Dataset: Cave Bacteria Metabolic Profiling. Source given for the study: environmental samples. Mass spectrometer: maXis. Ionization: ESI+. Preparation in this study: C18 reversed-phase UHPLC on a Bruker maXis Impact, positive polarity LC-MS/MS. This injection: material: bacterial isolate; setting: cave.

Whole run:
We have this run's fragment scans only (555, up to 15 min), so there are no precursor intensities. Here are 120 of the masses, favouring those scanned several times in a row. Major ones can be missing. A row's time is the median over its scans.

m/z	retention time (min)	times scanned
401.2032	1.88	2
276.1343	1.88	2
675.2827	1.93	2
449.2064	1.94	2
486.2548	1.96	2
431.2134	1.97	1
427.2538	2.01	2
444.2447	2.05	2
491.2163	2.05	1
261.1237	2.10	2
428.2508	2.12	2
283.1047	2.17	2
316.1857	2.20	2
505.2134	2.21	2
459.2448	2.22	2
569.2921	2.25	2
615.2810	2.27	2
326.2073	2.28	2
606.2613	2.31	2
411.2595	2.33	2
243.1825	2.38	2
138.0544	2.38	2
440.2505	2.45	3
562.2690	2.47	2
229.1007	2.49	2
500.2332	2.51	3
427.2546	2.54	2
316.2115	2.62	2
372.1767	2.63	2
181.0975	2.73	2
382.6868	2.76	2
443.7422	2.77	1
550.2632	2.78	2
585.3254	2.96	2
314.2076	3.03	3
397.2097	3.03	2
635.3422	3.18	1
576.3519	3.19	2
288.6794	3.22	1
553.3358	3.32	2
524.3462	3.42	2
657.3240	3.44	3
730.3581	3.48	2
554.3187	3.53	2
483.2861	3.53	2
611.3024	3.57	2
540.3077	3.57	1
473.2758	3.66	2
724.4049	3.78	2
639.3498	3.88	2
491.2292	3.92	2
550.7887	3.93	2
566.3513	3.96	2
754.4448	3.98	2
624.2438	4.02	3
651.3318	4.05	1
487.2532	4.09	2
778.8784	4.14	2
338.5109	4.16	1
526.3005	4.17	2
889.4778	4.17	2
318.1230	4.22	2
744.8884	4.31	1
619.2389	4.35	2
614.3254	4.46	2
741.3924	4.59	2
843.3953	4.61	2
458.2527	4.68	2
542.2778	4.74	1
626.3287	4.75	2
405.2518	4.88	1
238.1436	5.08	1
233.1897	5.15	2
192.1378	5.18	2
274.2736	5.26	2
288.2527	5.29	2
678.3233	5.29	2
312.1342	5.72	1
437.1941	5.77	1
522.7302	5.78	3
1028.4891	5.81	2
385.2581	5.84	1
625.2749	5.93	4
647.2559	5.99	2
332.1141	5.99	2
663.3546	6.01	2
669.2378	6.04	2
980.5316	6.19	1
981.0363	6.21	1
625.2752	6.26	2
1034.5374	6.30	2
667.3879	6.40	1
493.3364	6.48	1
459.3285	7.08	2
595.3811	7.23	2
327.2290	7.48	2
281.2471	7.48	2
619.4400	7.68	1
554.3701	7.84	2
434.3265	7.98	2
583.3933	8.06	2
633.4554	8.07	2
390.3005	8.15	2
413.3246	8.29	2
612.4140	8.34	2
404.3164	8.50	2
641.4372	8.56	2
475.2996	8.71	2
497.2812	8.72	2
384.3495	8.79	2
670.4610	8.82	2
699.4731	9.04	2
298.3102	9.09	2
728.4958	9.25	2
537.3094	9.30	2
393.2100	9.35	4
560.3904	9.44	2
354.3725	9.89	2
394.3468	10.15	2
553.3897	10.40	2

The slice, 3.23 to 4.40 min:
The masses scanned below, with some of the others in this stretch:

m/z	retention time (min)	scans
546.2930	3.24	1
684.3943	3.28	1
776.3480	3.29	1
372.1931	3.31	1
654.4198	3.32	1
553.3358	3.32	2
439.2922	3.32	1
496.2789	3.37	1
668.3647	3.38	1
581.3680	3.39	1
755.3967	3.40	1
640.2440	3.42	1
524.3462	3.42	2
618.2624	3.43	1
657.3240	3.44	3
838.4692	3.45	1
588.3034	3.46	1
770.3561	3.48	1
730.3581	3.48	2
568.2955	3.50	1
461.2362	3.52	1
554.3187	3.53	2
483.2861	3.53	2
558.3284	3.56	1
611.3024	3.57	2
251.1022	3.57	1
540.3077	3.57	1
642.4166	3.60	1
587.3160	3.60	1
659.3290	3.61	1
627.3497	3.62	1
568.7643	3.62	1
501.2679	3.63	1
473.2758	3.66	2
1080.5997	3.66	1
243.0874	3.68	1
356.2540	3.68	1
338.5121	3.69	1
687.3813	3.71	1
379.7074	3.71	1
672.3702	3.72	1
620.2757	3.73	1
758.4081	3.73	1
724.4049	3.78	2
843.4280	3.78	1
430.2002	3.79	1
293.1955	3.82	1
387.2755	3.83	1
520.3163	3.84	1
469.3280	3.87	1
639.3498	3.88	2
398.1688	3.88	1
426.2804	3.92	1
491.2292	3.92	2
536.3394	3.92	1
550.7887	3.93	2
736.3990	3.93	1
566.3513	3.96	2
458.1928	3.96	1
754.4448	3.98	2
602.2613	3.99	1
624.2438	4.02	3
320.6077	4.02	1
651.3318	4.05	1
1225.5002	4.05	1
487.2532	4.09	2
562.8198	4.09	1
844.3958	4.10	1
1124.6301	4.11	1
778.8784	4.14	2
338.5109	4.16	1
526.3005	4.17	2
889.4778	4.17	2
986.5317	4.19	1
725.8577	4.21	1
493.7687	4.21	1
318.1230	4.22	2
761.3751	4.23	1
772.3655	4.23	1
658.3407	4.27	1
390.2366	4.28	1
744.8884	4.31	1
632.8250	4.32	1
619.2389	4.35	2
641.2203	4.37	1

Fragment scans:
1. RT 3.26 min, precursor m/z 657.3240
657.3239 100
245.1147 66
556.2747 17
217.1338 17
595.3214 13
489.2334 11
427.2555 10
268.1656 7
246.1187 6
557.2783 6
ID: Best ion formula, uncertain: C30H46N6NaO9+. This ion alone may not settle the call. Estimated probability 0.70.
Peak formulas, by exact mass:
595.3214 C29H44N6NaO6+ loss of CH2O3
657.3239 C30H46N6NaO9+ precursor

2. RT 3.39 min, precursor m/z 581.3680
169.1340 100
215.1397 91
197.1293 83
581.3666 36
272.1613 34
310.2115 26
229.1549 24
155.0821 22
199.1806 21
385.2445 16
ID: [M+H]+ of C28H48N6O7; a weak lead is CC(C)CC(NC(=O)C(NC(=O)C1CCCN1)C(C)C)C(=O)NCC(=O)N1CCCC1C(=O)NC(C(=O)O)C(C)C or something close to it. Estimated probability 0.50.
Peak formulas, by exact mass:
155.0821 C7H11N2O2+
169.1340 C9H17N2O+
197.1293 C10H17N2O2+
199.1806 C11H23N2O+
215.1397 C10H19N2O3+
229.1549 C11H21N2O3+
272.1613 C12H22N3O4+
581.3666 C28H49N6O7+ precursor
Candidates for C28H48N6O7 [M+H]+, with the chance of each:
CC(C)CC(NC(=O)C(NC(=O)C1CCCN1)C(C)C)C(=O)NCC(=O)N1CCCC1C(=O)NC(C(=O)O)C(C)C 0.19
something else 0.81

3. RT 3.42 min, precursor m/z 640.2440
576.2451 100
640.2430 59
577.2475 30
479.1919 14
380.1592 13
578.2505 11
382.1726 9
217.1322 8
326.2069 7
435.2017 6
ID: Ion C29H39N5NaO8S+, likely [M+Na]+ of C29H39N5O8S; structure open.

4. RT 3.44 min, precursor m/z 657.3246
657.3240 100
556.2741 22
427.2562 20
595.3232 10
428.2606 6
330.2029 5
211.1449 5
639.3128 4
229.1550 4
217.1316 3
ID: Best ion formula, uncertain: C32H45N6O9+. This ion alone may not settle the call. Estimated probability 0.57.
Peak formulas, by exact mass:
211.1449 C11H19N2O2+
229.1550 C11H21N2O3+
556.2741 C28H38N5O7+
595.3232 C31H43N6O6+ loss of CH2O3
639.3128 C32H43N6O8+ loss of H2O
657.3240 C32H45N6O9+ precursor

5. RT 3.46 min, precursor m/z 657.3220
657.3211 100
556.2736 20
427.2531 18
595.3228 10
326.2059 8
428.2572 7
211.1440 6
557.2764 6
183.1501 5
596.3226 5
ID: Ranked ion formulas (unconfirmed): C31H49N2O13+ 0.12. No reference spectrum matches.

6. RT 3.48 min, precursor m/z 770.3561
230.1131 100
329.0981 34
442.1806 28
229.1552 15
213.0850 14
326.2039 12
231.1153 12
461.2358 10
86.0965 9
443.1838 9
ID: By mass alone: 86.0965 C5H12N+. No confident formula. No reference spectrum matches.

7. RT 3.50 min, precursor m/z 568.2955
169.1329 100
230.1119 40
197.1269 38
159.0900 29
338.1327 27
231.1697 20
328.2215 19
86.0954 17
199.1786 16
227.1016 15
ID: Ion C26H42N5O9+, likely [M+H]+ of C26H41N5O9; structure open. A better scan would help confirm this. Estimated probability 0.75.
Peak formulas, by exact mass:
86.0954 C5H12N+
169.1329 C9H17N2O+
227.1016 C10H15N2O4+
231.1697 C11H23N2O3+

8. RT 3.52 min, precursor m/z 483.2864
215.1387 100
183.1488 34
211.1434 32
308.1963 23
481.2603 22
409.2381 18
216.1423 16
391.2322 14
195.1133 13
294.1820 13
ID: No confident formula. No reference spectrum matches.

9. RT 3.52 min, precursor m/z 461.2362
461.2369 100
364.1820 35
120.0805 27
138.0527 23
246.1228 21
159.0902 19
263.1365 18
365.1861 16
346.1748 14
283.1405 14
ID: Ion C21H34N4NaO6+, likely [M+Na]+ of C21H34N4O6; structure open. A better scan would help confirm this. Estimated probability 0.88.
Peak formulas, by exact mass:
120.0805 C8H10N+
364.1820 C16H27N3NaO5+ loss of C5H7NO
461.2369 C21H34N4NaO6+ precursor

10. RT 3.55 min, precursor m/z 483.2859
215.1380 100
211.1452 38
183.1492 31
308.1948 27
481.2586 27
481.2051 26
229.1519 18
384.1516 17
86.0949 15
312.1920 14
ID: By mass alone: 86.0949 C5H12N+. No confident formula. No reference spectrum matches.

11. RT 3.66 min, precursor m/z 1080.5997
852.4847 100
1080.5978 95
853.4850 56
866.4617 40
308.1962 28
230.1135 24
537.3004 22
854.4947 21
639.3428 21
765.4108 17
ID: Ion C49H83N12O15+, likely [M+H]+ of C49H82N12O15; structure open. The selected precursor is its M+1 isotope peak. Estimated probability 0.74.

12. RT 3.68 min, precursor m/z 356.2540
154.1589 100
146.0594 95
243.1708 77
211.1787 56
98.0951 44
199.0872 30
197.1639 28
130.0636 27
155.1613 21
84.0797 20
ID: Ion C18H34N3O4+, likely [M+H]+ of C18H33N3O4; structure open. Estimated probability 0.71. Likely class: Carboxylic acids and derivatives. A better scan would help confirm this.
Peak formulas, by exact mass:
84.0797 C5H10N+
98.0951 C6H12N+
130.0636 C9H8N+
146.0594 C9H8NO+
154.1589 C10H20N+
197.1639 C11H21N2O+
211.1787 C12H23N2O+
243.1708 C12H23N2O3+

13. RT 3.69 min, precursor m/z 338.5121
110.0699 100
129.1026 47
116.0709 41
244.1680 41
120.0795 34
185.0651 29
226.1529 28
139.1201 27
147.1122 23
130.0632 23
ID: By mass alone: 116.0709 C5H10NO2+. No confident formula. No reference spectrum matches.

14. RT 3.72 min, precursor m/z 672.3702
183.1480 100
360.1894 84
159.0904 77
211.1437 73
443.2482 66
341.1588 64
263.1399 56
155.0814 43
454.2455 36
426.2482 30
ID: No confident formula. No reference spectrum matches.

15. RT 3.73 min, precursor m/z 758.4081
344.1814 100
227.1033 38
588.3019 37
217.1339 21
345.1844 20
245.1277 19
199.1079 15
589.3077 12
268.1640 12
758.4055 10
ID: Ion C37H56N7O10+, likely [M+H]+ of C37H55N7O10; structure open. Estimated probability 0.85.
Peak formulas, by exact mass:
199.1079 C9H15N2O3+
217.1339 C13H17N2O+
245.1277 C14H17N2O2+
758.4055 C37H56N7O10+ precursor
Candidates for C37H55N7O10 [M+H]+, with the chance of each:
CC(NC(=O)C(N)C(C)C)C(=O)N1CCCC1C(=O)NC(Cc1ccccc1)C(=O)N1CCCC1C(=O)NC(CCC(=O)O)C(=O)NC(C(=O)O)C(C)C (in silico) 0.22
something else 0.78

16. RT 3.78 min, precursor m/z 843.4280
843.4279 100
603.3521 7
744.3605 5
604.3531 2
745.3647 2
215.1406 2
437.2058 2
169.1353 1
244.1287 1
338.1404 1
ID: Ion C38H60N8NaO12+, likely [M+Na]+ of C38H60N8O12; structure open. This ion alone may not settle the call. Estimated probability 0.74.
Peak formulas, by exact mass:
169.1353 C9H17N2O+
843.4279 C38H60N8NaO12+ precursor

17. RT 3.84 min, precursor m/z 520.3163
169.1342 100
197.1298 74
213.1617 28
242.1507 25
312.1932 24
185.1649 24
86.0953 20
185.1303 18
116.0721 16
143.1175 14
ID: By mass alone: 116.0721 C5H10NO2+, 86.0953 C5H12N+. No confident formula. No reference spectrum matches.

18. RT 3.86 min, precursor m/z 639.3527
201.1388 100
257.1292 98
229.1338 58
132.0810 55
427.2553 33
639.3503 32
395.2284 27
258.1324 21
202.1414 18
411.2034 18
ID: Ion C33H47N6O7+, likely [M+H]+ of C33H46N6O7; structure open. Estimated probability 0.79.
Peak formulas, by exact mass:
132.0810 C9H10N+
201.1388 C13H17N2+
229.1338 C14H17N2O+
257.1292 C15H17N2O2+
639.3503 C33H47N6O7+ precursor

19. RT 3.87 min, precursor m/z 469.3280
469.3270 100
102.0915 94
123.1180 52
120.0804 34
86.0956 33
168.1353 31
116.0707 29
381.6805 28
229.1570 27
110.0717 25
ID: By mass alone: 123.1180 C9H15+, 116.0707 C5H10NO2+, 86.0956 C5H12N+. No confident formula. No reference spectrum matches.

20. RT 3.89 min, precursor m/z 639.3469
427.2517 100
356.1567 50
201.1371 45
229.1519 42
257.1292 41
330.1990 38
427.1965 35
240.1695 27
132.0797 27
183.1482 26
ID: Ion C33H47N6O7+, likely [M+H]+ of C33H46N6O7; structure open. A better scan would help confirm this. Estimated probability 0.83.
Peak formulas, by exact mass:
132.0797 C9H10N+
183.1482 C10H19N2O+
257.1292 C15H17N2O2+

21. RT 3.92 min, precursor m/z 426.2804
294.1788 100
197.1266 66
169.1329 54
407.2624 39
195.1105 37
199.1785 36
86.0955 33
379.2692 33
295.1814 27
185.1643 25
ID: By mass alone: 86.0955 C5H12N+. Ranked ion formulas (unconfirmed): C22H40N3O3S+ 0.09. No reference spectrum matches.

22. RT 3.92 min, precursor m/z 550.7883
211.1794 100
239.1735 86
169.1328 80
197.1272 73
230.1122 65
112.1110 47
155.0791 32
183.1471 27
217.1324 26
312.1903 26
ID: By mass alone: 112.1110 C7H14N+. No confident formula. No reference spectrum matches.

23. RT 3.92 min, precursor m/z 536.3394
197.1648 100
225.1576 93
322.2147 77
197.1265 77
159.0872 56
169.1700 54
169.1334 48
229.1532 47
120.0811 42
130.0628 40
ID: Best ion formula, uncertain: C27H46N5O6+. A better scan would help confirm this. Estimated probability 0.68.
Peak formulas, by exact mass:
120.0811 C8H10N+
159.0872 C5H11N4O2+
169.1334 C9H17N2O+
169.1700 C10H21N2+
197.1648 C11H21N2O+
229.1532 C11H21N2O3+
322.2147 C17H28N3O3+

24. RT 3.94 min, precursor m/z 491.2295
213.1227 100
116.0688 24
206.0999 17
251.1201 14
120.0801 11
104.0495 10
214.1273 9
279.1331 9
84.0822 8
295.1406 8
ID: By mass alone: 116.0688 C5H10NO2+, 84.0822 C5H10N+. No confident formula. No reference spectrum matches.

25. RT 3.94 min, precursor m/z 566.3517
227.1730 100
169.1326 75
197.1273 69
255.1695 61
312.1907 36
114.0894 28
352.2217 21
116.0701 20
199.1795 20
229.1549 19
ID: Ion C28H48N5O7+, likely [M+H]+ of C28H47N5O7; structure open. Estimated probability 0.85.
Peak formulas, by exact mass:
116.0701 C5H10NO2+
169.1326 C9H17N2O+
199.1795 C11H23N2O+
227.1730 C12H23N2O2+
229.1549 C11H21N2O3+

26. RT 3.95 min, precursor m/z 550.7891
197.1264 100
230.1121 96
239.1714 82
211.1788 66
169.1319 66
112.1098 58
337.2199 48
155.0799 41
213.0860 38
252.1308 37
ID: No confident formula. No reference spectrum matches.

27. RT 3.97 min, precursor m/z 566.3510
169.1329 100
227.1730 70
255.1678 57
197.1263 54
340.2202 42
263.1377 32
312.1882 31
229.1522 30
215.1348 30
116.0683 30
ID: Ion C28H48N5O7+, likely [M+H]+ of C28H47N5O7; structure open. A better scan would help confirm this. Estimated probability 0.81.
Peak formulas, by exact mass:
169.1329 C9H17N2O+
227.1730 C12H23N2O2+
229.1522 C11H21N2O3+
312.1882 C10H26N5O6+

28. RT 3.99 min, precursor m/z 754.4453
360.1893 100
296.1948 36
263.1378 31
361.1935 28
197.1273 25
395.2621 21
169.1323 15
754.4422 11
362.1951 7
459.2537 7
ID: Ion C39H60N7O8+, likely [M+H]+ of C39H59N7O8; structure open. Estimated probability 0.88.
Candidates for C39H59N7O8 [M+H]+, with the chance of each:
CC(C)C(N)C(=O)N1CCCC1C(=O)NC(C(=O)NC(C(=O)N1CCCC1C(=O)N1CCCC1C(=O)NC(Cc1ccccc1)C(=O)O)C(C)C)C(C)C (in silico) 0.12
something else 0.88

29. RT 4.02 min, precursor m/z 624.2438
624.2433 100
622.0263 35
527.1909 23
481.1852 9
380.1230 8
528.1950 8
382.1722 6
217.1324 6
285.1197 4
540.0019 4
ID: Ion C29H39N5NaO7S+, likely [M+Na]+ of C29H39N5O7S; structure open. Estimated probability 0.96.
Candidates for C29H39N5O7S [M+Na]+, with the chance of each:
CSCCC(NC(=O)C1CCC(=O)N1)C(=O)N1CCCC1C(=O)NC(Cc1ccccc1)C(=O)N1CCCC1C(=O)O (in silico) 0.17
something else 0.83

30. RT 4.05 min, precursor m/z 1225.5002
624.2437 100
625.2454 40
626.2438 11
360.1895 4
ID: Elutes with scan 29, and the two masses fit one molecule, C29H39N5O7S, as [M+Na]+ there and [2M+Na]+ here. So this ion is probably C58H78N10NaO14S2+.

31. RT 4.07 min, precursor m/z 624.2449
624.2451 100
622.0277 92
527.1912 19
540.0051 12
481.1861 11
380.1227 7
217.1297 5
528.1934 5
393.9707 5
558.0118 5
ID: Ion C29H39N5NaO7S+, likely [M+Na]+ of C29H39N5O7S; structure open.

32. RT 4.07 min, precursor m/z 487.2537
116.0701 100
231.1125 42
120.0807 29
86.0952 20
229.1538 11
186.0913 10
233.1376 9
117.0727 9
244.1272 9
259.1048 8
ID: Ion C25H35N4O6+, likely [M+H]+ of C25H34N4O6; structure open. Estimated probability 0.84.
Peak formulas, by exact mass:
86.0952 C5H12N+
116.0701 C5H10NO2+
120.0807 C8H10N+
186.0913 C12H12NO+
229.1538 C11H21N2O3+
231.1125 C13H15N2O2+
244.1272 C10H18N3O4+
259.1048 C9H15N4O5+

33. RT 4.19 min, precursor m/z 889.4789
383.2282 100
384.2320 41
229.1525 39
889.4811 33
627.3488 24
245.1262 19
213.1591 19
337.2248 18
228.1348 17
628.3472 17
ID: Best ion formula, uncertain: C46H65N8O10+. Estimated probability 0.60.
Peak formulas, by exact mass:
228.1348 C10H18N3O3+
889.4811 C46H65N8O10+ precursor

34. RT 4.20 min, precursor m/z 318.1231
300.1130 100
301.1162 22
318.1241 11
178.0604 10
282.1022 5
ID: Best ion formula, uncertain: C19H16N3O2+. Estimated probability 0.50.
Peak formulas, by exact mass:
178.0604 C8H8N3O2+
282.1022 C19H12N3+ loss of 2 H2O
300.1130 C19H14N3O+ loss of H2O
318.1241 C19H16N3O2+ precursor

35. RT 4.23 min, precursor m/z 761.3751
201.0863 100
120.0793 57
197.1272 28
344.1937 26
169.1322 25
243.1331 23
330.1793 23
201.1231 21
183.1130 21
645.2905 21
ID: No confident formula. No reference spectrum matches.

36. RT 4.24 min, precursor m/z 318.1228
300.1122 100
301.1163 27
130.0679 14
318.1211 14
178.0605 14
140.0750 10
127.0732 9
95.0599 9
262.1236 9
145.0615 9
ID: Losses from the precursor: H2O to 300.1122. Ranked ion formulas (unconfirmed): C16H17FN3O3+ 0.58. Top candidate: [M+H]+ of C16H16FN3O3. If C16H17FN3O3+: peaks explained: 300.1122 C16H15FN3O2+, 262.1236 C15H17FNO2+, 145.0615 C5H9N2O3+, 130.0679 C6H9FNO+. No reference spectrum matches.

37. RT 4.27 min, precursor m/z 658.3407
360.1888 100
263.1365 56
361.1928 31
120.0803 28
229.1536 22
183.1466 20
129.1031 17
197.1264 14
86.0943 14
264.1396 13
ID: Ion C33H48N5O9+, likely [M+H]+ of C33H47N5O9; structure open. A better scan would help confirm this. Estimated probability 0.72.
Peak formulas, by exact mass:
120.0803 C8H10N+
129.1031 C6H13N2O+
229.1536 C11H21N2O3+

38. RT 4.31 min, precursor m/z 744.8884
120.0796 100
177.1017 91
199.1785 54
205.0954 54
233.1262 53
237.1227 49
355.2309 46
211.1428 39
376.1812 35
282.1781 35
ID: No confident formula. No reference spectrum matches.

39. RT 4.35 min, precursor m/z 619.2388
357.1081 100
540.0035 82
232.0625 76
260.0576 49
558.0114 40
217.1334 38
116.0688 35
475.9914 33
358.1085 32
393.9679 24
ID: Ion C29H39N4O9S+, likely [M+H]+ of C29H38N4O9S; structure open. Estimated probability 0.76.
Peak formulas, by exact mass:
217.1334 C13H17N2O+

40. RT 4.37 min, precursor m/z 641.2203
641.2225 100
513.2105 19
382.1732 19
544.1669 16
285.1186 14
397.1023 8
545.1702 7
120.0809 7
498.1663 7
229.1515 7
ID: Elutes with scan 39, and together they fit one molecule, C29H38N4O9S, as [M+H]+ there and [M+Na]+ here. That would make the ion C29H38N4NaO9S+.
Peak formulas, by exact mass:
120.0809 C8H10N+
229.1515 C9H22N2NaO3+
641.2225 C29H38N4NaO9S+ precursor

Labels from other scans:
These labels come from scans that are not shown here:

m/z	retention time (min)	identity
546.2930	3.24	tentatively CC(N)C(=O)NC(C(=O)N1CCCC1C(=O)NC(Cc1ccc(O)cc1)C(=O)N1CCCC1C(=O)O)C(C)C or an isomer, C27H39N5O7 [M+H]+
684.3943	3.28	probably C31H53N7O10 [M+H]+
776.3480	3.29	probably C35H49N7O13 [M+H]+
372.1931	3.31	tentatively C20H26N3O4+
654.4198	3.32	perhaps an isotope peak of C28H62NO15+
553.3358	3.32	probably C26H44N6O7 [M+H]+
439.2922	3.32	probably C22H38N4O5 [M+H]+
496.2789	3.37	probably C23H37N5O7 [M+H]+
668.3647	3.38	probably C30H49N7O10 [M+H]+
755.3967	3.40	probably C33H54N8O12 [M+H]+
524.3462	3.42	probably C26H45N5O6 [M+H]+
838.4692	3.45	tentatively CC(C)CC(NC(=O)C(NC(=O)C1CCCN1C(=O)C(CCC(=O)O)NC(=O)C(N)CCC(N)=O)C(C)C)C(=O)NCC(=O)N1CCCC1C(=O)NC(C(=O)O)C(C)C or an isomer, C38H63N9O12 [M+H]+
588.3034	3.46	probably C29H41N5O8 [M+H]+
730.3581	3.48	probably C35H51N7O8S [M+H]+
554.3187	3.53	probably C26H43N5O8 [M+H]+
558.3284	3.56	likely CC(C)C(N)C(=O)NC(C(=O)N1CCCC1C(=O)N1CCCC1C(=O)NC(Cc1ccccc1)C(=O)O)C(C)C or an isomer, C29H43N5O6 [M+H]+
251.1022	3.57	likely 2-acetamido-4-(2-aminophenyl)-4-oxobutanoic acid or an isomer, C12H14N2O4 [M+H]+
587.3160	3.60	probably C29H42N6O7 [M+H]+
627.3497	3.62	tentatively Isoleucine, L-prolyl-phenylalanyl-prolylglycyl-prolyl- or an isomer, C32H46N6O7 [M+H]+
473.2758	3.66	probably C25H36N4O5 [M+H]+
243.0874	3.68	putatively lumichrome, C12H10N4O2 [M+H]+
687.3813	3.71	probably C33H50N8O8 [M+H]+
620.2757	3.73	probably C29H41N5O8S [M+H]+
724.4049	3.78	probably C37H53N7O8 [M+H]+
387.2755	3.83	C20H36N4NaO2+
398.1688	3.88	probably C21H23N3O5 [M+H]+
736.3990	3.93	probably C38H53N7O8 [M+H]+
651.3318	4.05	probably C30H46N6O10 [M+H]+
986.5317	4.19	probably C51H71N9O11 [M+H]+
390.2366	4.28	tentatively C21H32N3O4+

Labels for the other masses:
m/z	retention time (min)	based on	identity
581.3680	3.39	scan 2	tentatively CC(C)CC(NC(=O)C(NC(=O)C1CCCN1)C(C)C)C(=O)NCC(=O)N1CCCC1C(=O)NC(C(=O)O)C(C)C or an isomer, C28H48N6O7 [M+H]+
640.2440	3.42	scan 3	probably C29H39N5O8S [M+Na]+
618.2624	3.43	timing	probably [M+H]+ of the molecule that gives 640.2440 (C29H39N5O8S)
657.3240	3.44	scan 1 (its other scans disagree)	tentatively C30H46N6NaO9+
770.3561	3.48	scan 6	not assigned
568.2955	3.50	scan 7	probably C26H41N5O9 [M+H]+
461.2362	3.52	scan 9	probably C21H34N4O6 [M+Na]+
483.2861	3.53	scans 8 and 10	not assigned
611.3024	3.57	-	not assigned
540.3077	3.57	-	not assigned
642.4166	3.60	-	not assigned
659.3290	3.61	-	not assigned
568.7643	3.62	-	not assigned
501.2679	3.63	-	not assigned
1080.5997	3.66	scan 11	perhaps an isotope peak of C49H83N12O15+
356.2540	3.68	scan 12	probably C18H33N3O4 [M+H]+
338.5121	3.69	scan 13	not assigned
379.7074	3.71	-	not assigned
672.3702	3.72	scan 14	not assigned
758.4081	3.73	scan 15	probably C37H55N7O10 [M+H]+
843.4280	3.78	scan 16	probably C38H60N8O12 [M+Na]+
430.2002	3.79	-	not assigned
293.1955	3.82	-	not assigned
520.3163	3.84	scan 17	not assigned
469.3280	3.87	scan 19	not assigned
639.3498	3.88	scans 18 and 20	probably C33H46N6O7 [M+H]+
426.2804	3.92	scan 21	not assigned
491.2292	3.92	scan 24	not assigned
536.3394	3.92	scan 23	tentatively C27H46N5O6+
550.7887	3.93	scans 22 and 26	not assigned
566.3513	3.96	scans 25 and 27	probably C28H47N5O7 [M+H]+
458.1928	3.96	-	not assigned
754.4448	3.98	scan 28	probably C39H59N7O8 [M+H]+
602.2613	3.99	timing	probably [M+H]+ of the molecule that gives 624.2438 (C29H39N5O7S)
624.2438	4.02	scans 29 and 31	probably C29H39N5O7S [M+Na]+
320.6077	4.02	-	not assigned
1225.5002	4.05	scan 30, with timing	probably [2M+Na]+ of the molecule that gives 624.2438 (C29H39N5O7S)
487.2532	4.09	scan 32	probably C25H34N4O6 [M+H]+
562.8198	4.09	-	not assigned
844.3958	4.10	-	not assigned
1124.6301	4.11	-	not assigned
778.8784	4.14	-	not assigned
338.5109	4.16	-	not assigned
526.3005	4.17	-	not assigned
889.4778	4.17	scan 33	tentatively C46H65N8O10+
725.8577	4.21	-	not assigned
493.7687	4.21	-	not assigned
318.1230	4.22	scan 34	tentatively C19H16N3O2+
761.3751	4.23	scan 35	not assigned
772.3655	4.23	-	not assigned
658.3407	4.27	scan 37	probably C33H47N5O9 [M+H]+
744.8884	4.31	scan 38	not assigned
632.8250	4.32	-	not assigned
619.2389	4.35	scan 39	probably C29H38N4O9S [M+H]+
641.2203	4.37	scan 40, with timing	probably [M+Na]+ of the molecule that gives 619.2389 (C29H38N4O9S)

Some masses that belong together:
- At 3.42 min, 2 masses probably come from one molecule, C29H39N5O8S: 640.2440 [M+Na]+ and 618.2624 [M+H]+.
- At 4.02 min, 3 masses probably come from one molecule, C29H39N5O7S: 624.2438 [M+Na]+, 602.2613 [M+H]+ and 1225.5002 [2M+Na]+.
- At 4.35 min, 2 masses probably come from one molecule, C29H38N4O9S: 619.2389 [M+H]+ and 641.2203 [M+Na]+.